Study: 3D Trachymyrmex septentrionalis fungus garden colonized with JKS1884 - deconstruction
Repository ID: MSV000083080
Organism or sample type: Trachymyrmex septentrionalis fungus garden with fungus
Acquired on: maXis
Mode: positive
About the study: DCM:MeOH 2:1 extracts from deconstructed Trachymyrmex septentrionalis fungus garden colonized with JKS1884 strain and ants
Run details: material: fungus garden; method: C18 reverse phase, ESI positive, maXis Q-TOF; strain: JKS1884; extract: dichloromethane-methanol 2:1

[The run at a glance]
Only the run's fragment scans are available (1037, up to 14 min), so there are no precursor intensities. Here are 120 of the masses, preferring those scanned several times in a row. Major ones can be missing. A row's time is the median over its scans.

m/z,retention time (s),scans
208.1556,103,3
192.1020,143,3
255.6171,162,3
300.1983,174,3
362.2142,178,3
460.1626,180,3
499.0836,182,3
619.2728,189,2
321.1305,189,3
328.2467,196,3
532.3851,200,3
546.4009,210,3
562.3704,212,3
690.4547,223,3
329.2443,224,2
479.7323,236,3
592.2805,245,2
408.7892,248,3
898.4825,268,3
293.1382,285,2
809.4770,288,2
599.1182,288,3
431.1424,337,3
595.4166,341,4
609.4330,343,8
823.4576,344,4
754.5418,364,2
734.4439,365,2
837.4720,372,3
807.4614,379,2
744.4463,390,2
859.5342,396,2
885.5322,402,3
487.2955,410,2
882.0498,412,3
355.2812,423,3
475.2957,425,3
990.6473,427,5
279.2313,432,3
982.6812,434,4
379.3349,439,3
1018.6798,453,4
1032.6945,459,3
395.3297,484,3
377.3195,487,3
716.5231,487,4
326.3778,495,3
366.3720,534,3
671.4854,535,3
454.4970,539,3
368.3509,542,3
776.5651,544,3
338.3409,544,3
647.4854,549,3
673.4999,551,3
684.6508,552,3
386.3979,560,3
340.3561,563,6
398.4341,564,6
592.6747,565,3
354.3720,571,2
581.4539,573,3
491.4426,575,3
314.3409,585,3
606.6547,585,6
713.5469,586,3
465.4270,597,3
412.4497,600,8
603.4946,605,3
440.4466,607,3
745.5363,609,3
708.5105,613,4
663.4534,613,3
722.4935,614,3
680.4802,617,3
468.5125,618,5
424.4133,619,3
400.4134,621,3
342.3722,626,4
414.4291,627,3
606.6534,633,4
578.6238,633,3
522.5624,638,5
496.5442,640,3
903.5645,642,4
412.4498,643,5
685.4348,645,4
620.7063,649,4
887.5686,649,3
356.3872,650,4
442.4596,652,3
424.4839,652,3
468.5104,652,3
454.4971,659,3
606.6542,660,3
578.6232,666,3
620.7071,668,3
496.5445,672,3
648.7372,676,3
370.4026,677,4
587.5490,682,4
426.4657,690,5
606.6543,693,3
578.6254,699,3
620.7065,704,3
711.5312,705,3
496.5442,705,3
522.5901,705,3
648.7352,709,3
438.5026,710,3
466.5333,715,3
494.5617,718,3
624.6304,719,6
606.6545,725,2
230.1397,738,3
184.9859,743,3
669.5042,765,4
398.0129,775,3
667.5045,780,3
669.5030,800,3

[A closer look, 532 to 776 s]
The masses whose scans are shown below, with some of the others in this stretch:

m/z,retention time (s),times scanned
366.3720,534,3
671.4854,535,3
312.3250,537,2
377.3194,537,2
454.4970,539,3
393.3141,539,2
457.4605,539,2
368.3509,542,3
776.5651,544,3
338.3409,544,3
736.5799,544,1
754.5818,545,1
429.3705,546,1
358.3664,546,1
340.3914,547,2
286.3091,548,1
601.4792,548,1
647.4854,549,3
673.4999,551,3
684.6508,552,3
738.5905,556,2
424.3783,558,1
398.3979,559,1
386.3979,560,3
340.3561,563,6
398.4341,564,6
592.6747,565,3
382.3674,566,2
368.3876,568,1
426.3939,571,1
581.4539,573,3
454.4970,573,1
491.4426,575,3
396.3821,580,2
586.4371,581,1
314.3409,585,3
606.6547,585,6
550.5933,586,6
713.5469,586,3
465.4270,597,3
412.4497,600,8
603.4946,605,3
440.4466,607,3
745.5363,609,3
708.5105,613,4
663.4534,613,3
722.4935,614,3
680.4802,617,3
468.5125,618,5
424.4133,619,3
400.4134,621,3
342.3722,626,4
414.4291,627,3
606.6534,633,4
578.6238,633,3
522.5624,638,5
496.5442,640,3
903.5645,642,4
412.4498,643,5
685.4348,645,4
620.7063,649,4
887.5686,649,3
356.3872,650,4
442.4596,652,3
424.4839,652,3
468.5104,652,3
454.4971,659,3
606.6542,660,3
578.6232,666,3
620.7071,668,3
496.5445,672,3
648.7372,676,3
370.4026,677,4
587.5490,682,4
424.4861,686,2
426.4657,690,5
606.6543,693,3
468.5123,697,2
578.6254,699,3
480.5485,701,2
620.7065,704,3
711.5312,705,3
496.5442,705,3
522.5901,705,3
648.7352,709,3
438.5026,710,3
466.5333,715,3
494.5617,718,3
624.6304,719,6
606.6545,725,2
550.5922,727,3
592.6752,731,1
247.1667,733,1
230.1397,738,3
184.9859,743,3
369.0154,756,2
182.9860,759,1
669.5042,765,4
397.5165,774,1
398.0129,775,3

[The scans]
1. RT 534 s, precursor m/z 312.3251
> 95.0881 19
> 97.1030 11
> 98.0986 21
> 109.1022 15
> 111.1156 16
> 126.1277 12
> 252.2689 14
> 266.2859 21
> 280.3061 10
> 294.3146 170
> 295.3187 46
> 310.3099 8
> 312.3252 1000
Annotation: Ion C20H42NO+, likely [M+H]+ of C20H41NO; structure open. (p = 0.88).
Assigned peaks:
- 109.1022 C8H13+
- 126.1277 C8H16N+
- 252.2689 C17H34N+
- 266.2859 C18H36N+
- 294.3146 C20H40N+
- 312.3252 precursor

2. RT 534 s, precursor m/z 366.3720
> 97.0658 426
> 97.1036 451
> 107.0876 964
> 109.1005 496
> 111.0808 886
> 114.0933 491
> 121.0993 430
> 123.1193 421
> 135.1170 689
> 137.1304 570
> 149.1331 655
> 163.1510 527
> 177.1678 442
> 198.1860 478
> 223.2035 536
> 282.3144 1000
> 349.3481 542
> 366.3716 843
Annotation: Best ion formula, uncertain: C24H48NO+. This scan alone may not settle the call.

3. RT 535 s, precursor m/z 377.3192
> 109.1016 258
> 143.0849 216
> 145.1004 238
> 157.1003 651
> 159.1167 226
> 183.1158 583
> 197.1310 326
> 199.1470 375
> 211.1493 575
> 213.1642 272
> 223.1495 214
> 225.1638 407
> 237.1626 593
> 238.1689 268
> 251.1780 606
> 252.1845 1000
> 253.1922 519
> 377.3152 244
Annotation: Best ion formula, uncertain: C28H41+. This scan alone may not settle the call.

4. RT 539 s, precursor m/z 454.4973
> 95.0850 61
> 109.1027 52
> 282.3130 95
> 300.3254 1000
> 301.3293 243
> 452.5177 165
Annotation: Best ion formula, uncertain: C30H64NO+. (p = 0.81).
Assigned peaks:
- 95.0850 C7H11+
- 300.3254 C19H42NO+

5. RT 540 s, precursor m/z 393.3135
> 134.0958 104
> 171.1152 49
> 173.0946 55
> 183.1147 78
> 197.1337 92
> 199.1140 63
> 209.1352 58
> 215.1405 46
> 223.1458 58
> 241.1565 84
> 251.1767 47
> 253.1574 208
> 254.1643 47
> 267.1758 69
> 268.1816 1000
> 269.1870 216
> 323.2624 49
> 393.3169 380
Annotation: Best ion formula, uncertain: C28H41O+. This scan alone may not settle the call. (p = 0.75).
Candidates, with the chance of each:
- 0.16 1alpha,25-dihydroxyvitamin D2, C=C1C(=CC=C2CCCC3(C)C2CCC3C(C)C=CC(C)C(C)(C)O)CC(O)CC1O as [M+H-2H2O]+
- 0.05 ergosta-7,9(11),22-trien-3beta,5beta,6beta-triol, CC(C)C(C)C=CC(C)C1CCC2C3=CC(O)C4(O)CC(O)CCC4(C)C3=CCC21C as [M+H-2H2O]+
- 0.04 C=C(C=CC(C)C1CCC2C3=CC=C4CCCCC4(C)C3CCC21C)C(C)C=O as [M+H]+
- 0.75 not listed
Assigned peaks:
- 197.1337 C15H17+
- 267.1758 C19H23O+
- 268.1816 C19H24O+•
- 393.3169 precursor

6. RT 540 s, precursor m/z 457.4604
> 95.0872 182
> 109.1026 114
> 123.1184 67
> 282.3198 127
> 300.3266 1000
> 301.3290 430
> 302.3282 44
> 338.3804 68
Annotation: Best ion formula, uncertain: C29H61O3+. This scan alone may not settle the call. Some main peaks are unassigned, so the spectrum may be mixed.

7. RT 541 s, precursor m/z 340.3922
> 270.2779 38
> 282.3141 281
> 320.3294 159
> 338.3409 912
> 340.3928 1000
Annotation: Best ion formula, uncertain: C23H50N+. This scan alone may not settle the call.

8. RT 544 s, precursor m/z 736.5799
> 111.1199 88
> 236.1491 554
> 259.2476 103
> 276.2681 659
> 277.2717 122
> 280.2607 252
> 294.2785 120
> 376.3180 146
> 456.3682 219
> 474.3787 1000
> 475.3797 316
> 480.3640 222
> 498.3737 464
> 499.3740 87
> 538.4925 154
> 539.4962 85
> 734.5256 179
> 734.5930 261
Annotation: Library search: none. No formula scored well.

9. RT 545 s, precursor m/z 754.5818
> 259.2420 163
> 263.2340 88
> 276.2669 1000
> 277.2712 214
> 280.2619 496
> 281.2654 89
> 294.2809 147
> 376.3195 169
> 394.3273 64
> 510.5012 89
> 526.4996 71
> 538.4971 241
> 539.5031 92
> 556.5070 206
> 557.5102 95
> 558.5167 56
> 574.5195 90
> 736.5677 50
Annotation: Ion formula C43H80NO9+; adduct and structure open.

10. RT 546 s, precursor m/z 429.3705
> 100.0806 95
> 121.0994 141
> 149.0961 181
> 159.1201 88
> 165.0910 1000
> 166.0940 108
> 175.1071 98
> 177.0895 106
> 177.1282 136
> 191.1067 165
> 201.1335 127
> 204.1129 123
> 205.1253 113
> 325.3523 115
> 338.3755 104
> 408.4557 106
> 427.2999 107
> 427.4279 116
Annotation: Best ion formula, uncertain: C29H49O2+. (p = 0.83).
Assigned peaks:
- 149.0961 C10H13O+
- 165.0910 C10H13O2+
- 177.1282 C12H17O+
- 191.1067 C12H15O2+

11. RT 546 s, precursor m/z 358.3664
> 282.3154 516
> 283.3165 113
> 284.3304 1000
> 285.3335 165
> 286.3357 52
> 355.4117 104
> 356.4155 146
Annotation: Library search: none. Ranked ion formulas (unconfirmed): C22H48NO2+ 0.49.

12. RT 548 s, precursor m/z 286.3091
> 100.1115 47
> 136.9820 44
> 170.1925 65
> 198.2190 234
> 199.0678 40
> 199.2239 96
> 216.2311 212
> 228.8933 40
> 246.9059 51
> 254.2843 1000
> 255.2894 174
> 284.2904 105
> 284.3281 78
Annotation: Best ion formula, uncertain: C18H40NO+. This scan alone may not settle the call. (p = 0.84).
Assigned peaks:
- 100.1115 C6H14N+
- 254.2843 C17H36N+

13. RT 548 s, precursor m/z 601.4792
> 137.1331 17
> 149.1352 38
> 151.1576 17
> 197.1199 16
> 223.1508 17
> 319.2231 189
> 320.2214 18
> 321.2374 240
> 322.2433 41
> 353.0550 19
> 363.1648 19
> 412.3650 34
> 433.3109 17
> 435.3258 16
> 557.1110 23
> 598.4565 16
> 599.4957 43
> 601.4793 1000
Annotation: Best ion formula, uncertain: C36H66NaO5+. This scan alone may not settle the call.

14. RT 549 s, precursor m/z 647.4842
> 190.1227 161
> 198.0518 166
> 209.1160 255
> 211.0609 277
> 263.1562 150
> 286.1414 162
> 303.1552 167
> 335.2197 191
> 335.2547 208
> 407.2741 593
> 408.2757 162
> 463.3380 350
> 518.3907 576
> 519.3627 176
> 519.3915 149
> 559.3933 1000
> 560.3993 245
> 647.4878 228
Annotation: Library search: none. Ranked ion formulas (unconfirmed): C34H67N2O9+ 0.76. The first would be C34H66N2O9 as [M+H]+. If C34H67N2O9+: fragments: 559.3933 C29H55N2O8+, 519.3627 C26H51N2O8+, 463.3380 C23H47N2O7+, 407.2741 C19H39N2O7+, 335.2547 C16H35N2O5+, 335.2197 C15H31N2O6+, 303.1552 C13H23N2O6+, 263.1562 C18H19N2+, 211.0609 C10H11O5+, 190.1227 C12H16NO+.

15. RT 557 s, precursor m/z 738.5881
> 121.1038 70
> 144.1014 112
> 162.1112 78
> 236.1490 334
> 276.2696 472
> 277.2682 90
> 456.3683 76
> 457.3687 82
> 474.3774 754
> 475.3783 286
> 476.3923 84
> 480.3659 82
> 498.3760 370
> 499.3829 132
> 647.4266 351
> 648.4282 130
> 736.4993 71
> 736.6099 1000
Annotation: Best ion formula, uncertain: C43H80NO8+.

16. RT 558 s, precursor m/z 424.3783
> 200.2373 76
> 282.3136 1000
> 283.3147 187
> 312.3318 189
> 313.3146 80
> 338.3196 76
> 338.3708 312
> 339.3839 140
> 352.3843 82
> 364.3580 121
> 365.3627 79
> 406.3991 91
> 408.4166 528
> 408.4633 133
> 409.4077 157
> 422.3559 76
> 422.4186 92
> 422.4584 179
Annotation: Best ion formula, uncertain: C26H50NO3+. This scan alone may not settle the call. Some main peaks are unassigned, so the spectrum may be mixed.

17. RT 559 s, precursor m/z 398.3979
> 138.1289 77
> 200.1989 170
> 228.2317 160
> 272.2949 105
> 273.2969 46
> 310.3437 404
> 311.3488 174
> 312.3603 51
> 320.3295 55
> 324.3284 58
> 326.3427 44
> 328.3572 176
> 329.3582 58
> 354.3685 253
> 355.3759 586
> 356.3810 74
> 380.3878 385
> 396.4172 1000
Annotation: Best ion formula, uncertain: C25H52NO2+. Some main peaks are unassigned, so the spectrum may be mixed.

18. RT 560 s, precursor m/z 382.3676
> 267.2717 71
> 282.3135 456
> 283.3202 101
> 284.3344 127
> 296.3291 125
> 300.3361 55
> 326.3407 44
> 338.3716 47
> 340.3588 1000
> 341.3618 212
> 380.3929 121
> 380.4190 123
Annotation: Ion formula C24H48NO2+; adduct and structure open. This scan alone may not settle the call.

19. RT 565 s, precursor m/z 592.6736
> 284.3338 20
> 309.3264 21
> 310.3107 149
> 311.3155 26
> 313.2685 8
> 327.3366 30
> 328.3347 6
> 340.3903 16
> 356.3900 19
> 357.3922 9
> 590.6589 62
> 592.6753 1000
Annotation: Best ion formula, uncertain: C41H86N+.

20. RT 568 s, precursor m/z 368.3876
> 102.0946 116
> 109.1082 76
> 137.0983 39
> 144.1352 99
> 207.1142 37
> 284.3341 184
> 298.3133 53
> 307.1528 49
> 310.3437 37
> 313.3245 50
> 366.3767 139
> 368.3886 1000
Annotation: Best ion formula, uncertain: C24H50NO+. This scan alone may not settle the call.

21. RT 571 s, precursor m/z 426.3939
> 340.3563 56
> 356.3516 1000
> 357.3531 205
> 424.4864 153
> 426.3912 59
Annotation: Ion formula C26H52NO3+; adduct and structure open. This scan alone may not settle the call. (p = 0.93).
Assigned peaks:
- 340.3563 C22H46NO+
- 356.3516 C22H46NO2+
- 426.3912 precursor

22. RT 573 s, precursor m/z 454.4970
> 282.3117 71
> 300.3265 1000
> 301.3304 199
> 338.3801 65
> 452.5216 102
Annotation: Best ion formula, uncertain: C30H64NO+. (p = 0.81).
Assigned peaks:
- 300.3265 C19H42NO+
- 338.3801 C23H48N+

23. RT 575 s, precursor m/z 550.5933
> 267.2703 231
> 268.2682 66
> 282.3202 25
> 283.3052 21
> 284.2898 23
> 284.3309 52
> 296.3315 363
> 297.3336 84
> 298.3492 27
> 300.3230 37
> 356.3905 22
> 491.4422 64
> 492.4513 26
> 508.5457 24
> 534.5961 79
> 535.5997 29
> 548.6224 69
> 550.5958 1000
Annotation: Best ion formula, uncertain: C37H76NO+. This scan alone may not settle the call. (p = 0.70).
Assigned peaks:
- 267.2703 C18H35O+
- 284.3309 C19H42N+
- 296.3315 C20H42N+
- 356.3905 C23H50NO+
- 508.5457 C34H70NO+
- 550.5958 precursor

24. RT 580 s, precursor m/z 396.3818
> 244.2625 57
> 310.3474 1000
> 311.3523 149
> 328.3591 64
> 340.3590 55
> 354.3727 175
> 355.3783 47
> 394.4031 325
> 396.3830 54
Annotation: Best ion formula, uncertain: C25H50NO2+. (p = 0.64).
Assigned peaks:
- 244.2625 C15H34NO+
- 310.3474 C21H44N+
- 328.3591 C21H46NO+
- 340.3590 C22H46NO+
- 354.3727 C23H48NO+
- 396.3830 precursor

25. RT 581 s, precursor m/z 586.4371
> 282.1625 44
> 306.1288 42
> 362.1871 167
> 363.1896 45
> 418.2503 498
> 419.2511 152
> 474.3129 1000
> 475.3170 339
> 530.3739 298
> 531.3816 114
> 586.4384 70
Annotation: Ion C36H61NO3P+, likely [M+H]+ of C36H60NO3P; structure open. (p = 0.83). Class: Benzene and substituted derivatives.
Candidates for C36H60NO3P [M+H]+, with the chance of each:
- 0.11 CCCCN(CCCC)P(=O)(Oc1ccc(C(C)(C)C)cc1C(C)(C)C)Oc1ccc(C(C)(C)C)cc1C(C)(C)C (in silico)
- 0.03 CC(C)(C)c1cc(C(C)(C)C)c(OP(N)(=O)Oc2c(C(C)(C)C)cc(C(C)(C)C)cc2C(C)(C)C)c(C(C)(C)C)c1 (in silico)
- 0.86 not listed
Assigned peaks:
- 362.1871 C20H29NO3P+
- 418.2503 C24H37NO3P+
- 474.3129 C28H45NO3P+
- 530.3739 C32H53NO3P+
- 531.3816 C32H54NO3P+•
- 586.4384 precursor

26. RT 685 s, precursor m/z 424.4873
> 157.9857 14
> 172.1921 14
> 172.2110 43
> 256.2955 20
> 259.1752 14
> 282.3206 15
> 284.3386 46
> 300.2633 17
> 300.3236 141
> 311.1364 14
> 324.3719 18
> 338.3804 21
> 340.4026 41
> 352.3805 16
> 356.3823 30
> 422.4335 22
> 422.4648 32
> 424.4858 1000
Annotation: Best ion formula, uncertain: C29H62N+.

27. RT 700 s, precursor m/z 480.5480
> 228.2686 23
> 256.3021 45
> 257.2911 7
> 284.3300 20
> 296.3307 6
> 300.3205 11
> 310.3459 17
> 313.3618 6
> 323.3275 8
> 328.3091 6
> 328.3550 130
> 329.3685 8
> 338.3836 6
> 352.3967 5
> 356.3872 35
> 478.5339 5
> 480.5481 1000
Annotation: Best ion formula, uncertain: C33H70N+. This scan alone may not settle the call.

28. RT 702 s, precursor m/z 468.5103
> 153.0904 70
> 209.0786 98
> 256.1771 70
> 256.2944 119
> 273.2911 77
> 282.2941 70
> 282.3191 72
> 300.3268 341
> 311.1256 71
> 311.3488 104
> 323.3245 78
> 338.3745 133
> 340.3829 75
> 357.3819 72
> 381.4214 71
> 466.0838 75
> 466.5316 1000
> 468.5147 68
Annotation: Best ion formula, uncertain: C31H66NO+. This scan alone may not settle the call. Some main peaks are unassigned, so the spectrum may be mixed.

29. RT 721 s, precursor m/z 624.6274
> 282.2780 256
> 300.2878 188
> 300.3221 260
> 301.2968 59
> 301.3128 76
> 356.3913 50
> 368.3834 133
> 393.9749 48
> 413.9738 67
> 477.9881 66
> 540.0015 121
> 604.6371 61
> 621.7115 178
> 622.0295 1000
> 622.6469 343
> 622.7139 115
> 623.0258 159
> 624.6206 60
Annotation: Best ion formula, uncertain: C40H82NO3+. Some main peaks are unassigned, so the spectrum may be mixed.

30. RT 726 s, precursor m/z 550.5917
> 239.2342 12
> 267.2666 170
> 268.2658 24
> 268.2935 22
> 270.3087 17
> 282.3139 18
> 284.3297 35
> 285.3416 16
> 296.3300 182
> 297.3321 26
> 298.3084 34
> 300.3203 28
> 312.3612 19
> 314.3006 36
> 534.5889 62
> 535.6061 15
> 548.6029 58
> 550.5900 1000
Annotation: Best ion formula, uncertain: C37H76NO+. This scan alone may not settle the call.

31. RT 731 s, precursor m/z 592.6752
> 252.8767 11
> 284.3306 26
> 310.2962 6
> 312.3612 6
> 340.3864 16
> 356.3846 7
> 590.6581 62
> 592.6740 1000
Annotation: Ion formula C41H86N+; adduct and structure open. This scan alone may not settle the call.

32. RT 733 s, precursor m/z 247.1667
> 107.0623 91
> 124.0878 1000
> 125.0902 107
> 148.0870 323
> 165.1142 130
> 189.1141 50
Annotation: Best ion formula, uncertain: C12H19N6+. (p = 0.74).
Assigned peaks:
- 124.0878 C6H10N3+
- 148.0870 C8H10N3+
- 165.1142 C8H13N4+
- 189.1141 C10H13N4+

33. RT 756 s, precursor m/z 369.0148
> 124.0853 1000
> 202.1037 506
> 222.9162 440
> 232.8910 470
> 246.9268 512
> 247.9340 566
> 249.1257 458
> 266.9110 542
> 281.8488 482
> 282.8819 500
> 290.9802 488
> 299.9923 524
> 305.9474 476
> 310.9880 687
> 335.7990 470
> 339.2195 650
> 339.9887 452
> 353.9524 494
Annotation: Reads as inorganic or metal-containing ion. (p = 0.65)

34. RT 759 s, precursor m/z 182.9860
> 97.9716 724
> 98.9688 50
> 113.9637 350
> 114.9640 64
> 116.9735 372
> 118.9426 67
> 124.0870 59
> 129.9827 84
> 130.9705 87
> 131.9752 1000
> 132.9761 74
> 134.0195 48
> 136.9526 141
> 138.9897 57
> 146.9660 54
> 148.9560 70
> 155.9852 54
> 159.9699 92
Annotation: Reads as inorganic or metal-containing ion. (p = 0.80)

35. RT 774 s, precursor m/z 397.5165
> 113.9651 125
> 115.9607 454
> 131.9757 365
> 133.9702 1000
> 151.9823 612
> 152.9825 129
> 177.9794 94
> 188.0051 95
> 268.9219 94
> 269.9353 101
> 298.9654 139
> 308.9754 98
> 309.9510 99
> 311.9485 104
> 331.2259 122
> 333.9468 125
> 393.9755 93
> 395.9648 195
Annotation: Reads as inorganic or metal-containing ion. (p = 0.80)

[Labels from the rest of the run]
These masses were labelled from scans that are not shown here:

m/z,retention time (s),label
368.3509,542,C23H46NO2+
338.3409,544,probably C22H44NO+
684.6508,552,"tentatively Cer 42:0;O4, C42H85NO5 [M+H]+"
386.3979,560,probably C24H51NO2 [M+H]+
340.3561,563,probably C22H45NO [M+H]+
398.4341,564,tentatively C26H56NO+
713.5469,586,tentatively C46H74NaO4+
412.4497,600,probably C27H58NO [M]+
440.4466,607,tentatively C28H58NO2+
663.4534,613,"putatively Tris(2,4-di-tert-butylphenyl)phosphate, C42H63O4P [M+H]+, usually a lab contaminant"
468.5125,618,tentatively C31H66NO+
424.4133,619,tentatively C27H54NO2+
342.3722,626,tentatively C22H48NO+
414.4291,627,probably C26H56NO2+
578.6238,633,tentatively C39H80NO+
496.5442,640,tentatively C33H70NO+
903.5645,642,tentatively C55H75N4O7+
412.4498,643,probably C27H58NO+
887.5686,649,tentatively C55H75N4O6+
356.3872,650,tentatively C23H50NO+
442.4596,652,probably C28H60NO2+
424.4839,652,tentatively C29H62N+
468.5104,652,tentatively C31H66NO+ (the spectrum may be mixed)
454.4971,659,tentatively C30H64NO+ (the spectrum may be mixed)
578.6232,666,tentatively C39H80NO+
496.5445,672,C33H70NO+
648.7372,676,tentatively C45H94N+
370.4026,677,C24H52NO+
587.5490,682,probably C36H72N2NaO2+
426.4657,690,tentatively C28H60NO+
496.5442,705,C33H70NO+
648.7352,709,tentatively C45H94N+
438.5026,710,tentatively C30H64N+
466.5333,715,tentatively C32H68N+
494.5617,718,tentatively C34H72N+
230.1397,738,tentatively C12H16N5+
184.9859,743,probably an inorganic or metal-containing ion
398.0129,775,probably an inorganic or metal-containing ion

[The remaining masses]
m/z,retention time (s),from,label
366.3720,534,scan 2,tentatively C24H48NO+
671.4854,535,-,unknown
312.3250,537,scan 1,probably C20H41NO [M+H]+
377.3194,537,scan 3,tentatively C28H41+
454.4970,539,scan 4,tentatively C30H64NO+
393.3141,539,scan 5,tentatively C28H41O+
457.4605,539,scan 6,tentatively C29H61O3+ (the spectrum may be mixed)
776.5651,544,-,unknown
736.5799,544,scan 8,unknown
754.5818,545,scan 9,probably C43H80NO9+
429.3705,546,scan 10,tentatively C29H49O2+
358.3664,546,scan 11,unknown
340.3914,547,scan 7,tentatively C23H50N+
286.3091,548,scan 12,tentatively C18H40NO+
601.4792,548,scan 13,tentatively C36H66NaO5+
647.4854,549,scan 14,unknown
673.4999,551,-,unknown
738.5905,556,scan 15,tentatively C43H80NO8+
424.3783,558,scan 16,tentatively C26H50NO3+ (the spectrum may be mixed)
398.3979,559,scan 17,tentatively C25H52NO2+ (the spectrum may be mixed)
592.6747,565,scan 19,tentatively C41H86N+
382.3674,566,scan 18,probably C24H48NO2+
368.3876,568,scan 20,tentatively C24H50NO+
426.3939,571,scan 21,probably C26H52NO3+
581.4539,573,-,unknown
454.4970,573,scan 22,tentatively C30H64NO+
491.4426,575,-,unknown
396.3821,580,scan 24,tentatively C25H50NO2+
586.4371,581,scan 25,probably C36H60NO3P [M+H]+
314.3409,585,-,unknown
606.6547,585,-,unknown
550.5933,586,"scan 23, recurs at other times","tentatively C37H76NO+ (perhaps background, or a peak's tail)"
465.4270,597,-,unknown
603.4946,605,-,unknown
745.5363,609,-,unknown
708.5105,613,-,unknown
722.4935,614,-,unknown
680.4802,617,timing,"probably [M+NH4]+ of the molecule that gives 663.4534 (putatively Tris(2,4-di-tert-butylphenyl)phosphate), usually a lab contaminant"
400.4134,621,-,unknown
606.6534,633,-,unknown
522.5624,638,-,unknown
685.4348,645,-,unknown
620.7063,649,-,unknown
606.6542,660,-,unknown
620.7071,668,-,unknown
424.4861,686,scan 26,tentatively C29H62N+
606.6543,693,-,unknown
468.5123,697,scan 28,tentatively C31H66NO+ (the spectrum may be mixed)
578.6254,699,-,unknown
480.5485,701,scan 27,tentatively C33H70N+
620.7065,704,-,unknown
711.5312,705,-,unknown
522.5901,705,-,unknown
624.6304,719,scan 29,tentatively C40H82NO3+ (the spectrum may be mixed)
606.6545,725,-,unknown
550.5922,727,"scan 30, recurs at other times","tentatively C37H76NO+ (perhaps background, or a peak's tail)"
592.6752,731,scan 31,probably C41H86N+
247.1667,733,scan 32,tentatively C12H19N6+
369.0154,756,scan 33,probably an inorganic or metal-containing ion
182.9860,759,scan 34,probably an inorganic or metal-containing ion
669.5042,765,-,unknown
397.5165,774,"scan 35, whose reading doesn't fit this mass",unknown

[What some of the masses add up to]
- At 613 s, 2 masses probably come from one molecule, putatively Tris(2,4-di-tert-butylphenyl)phosphate (C42H63O4P), usually a lab contaminant: 663.4534 [M+H]+ and 680.4802 [M+NH4]+.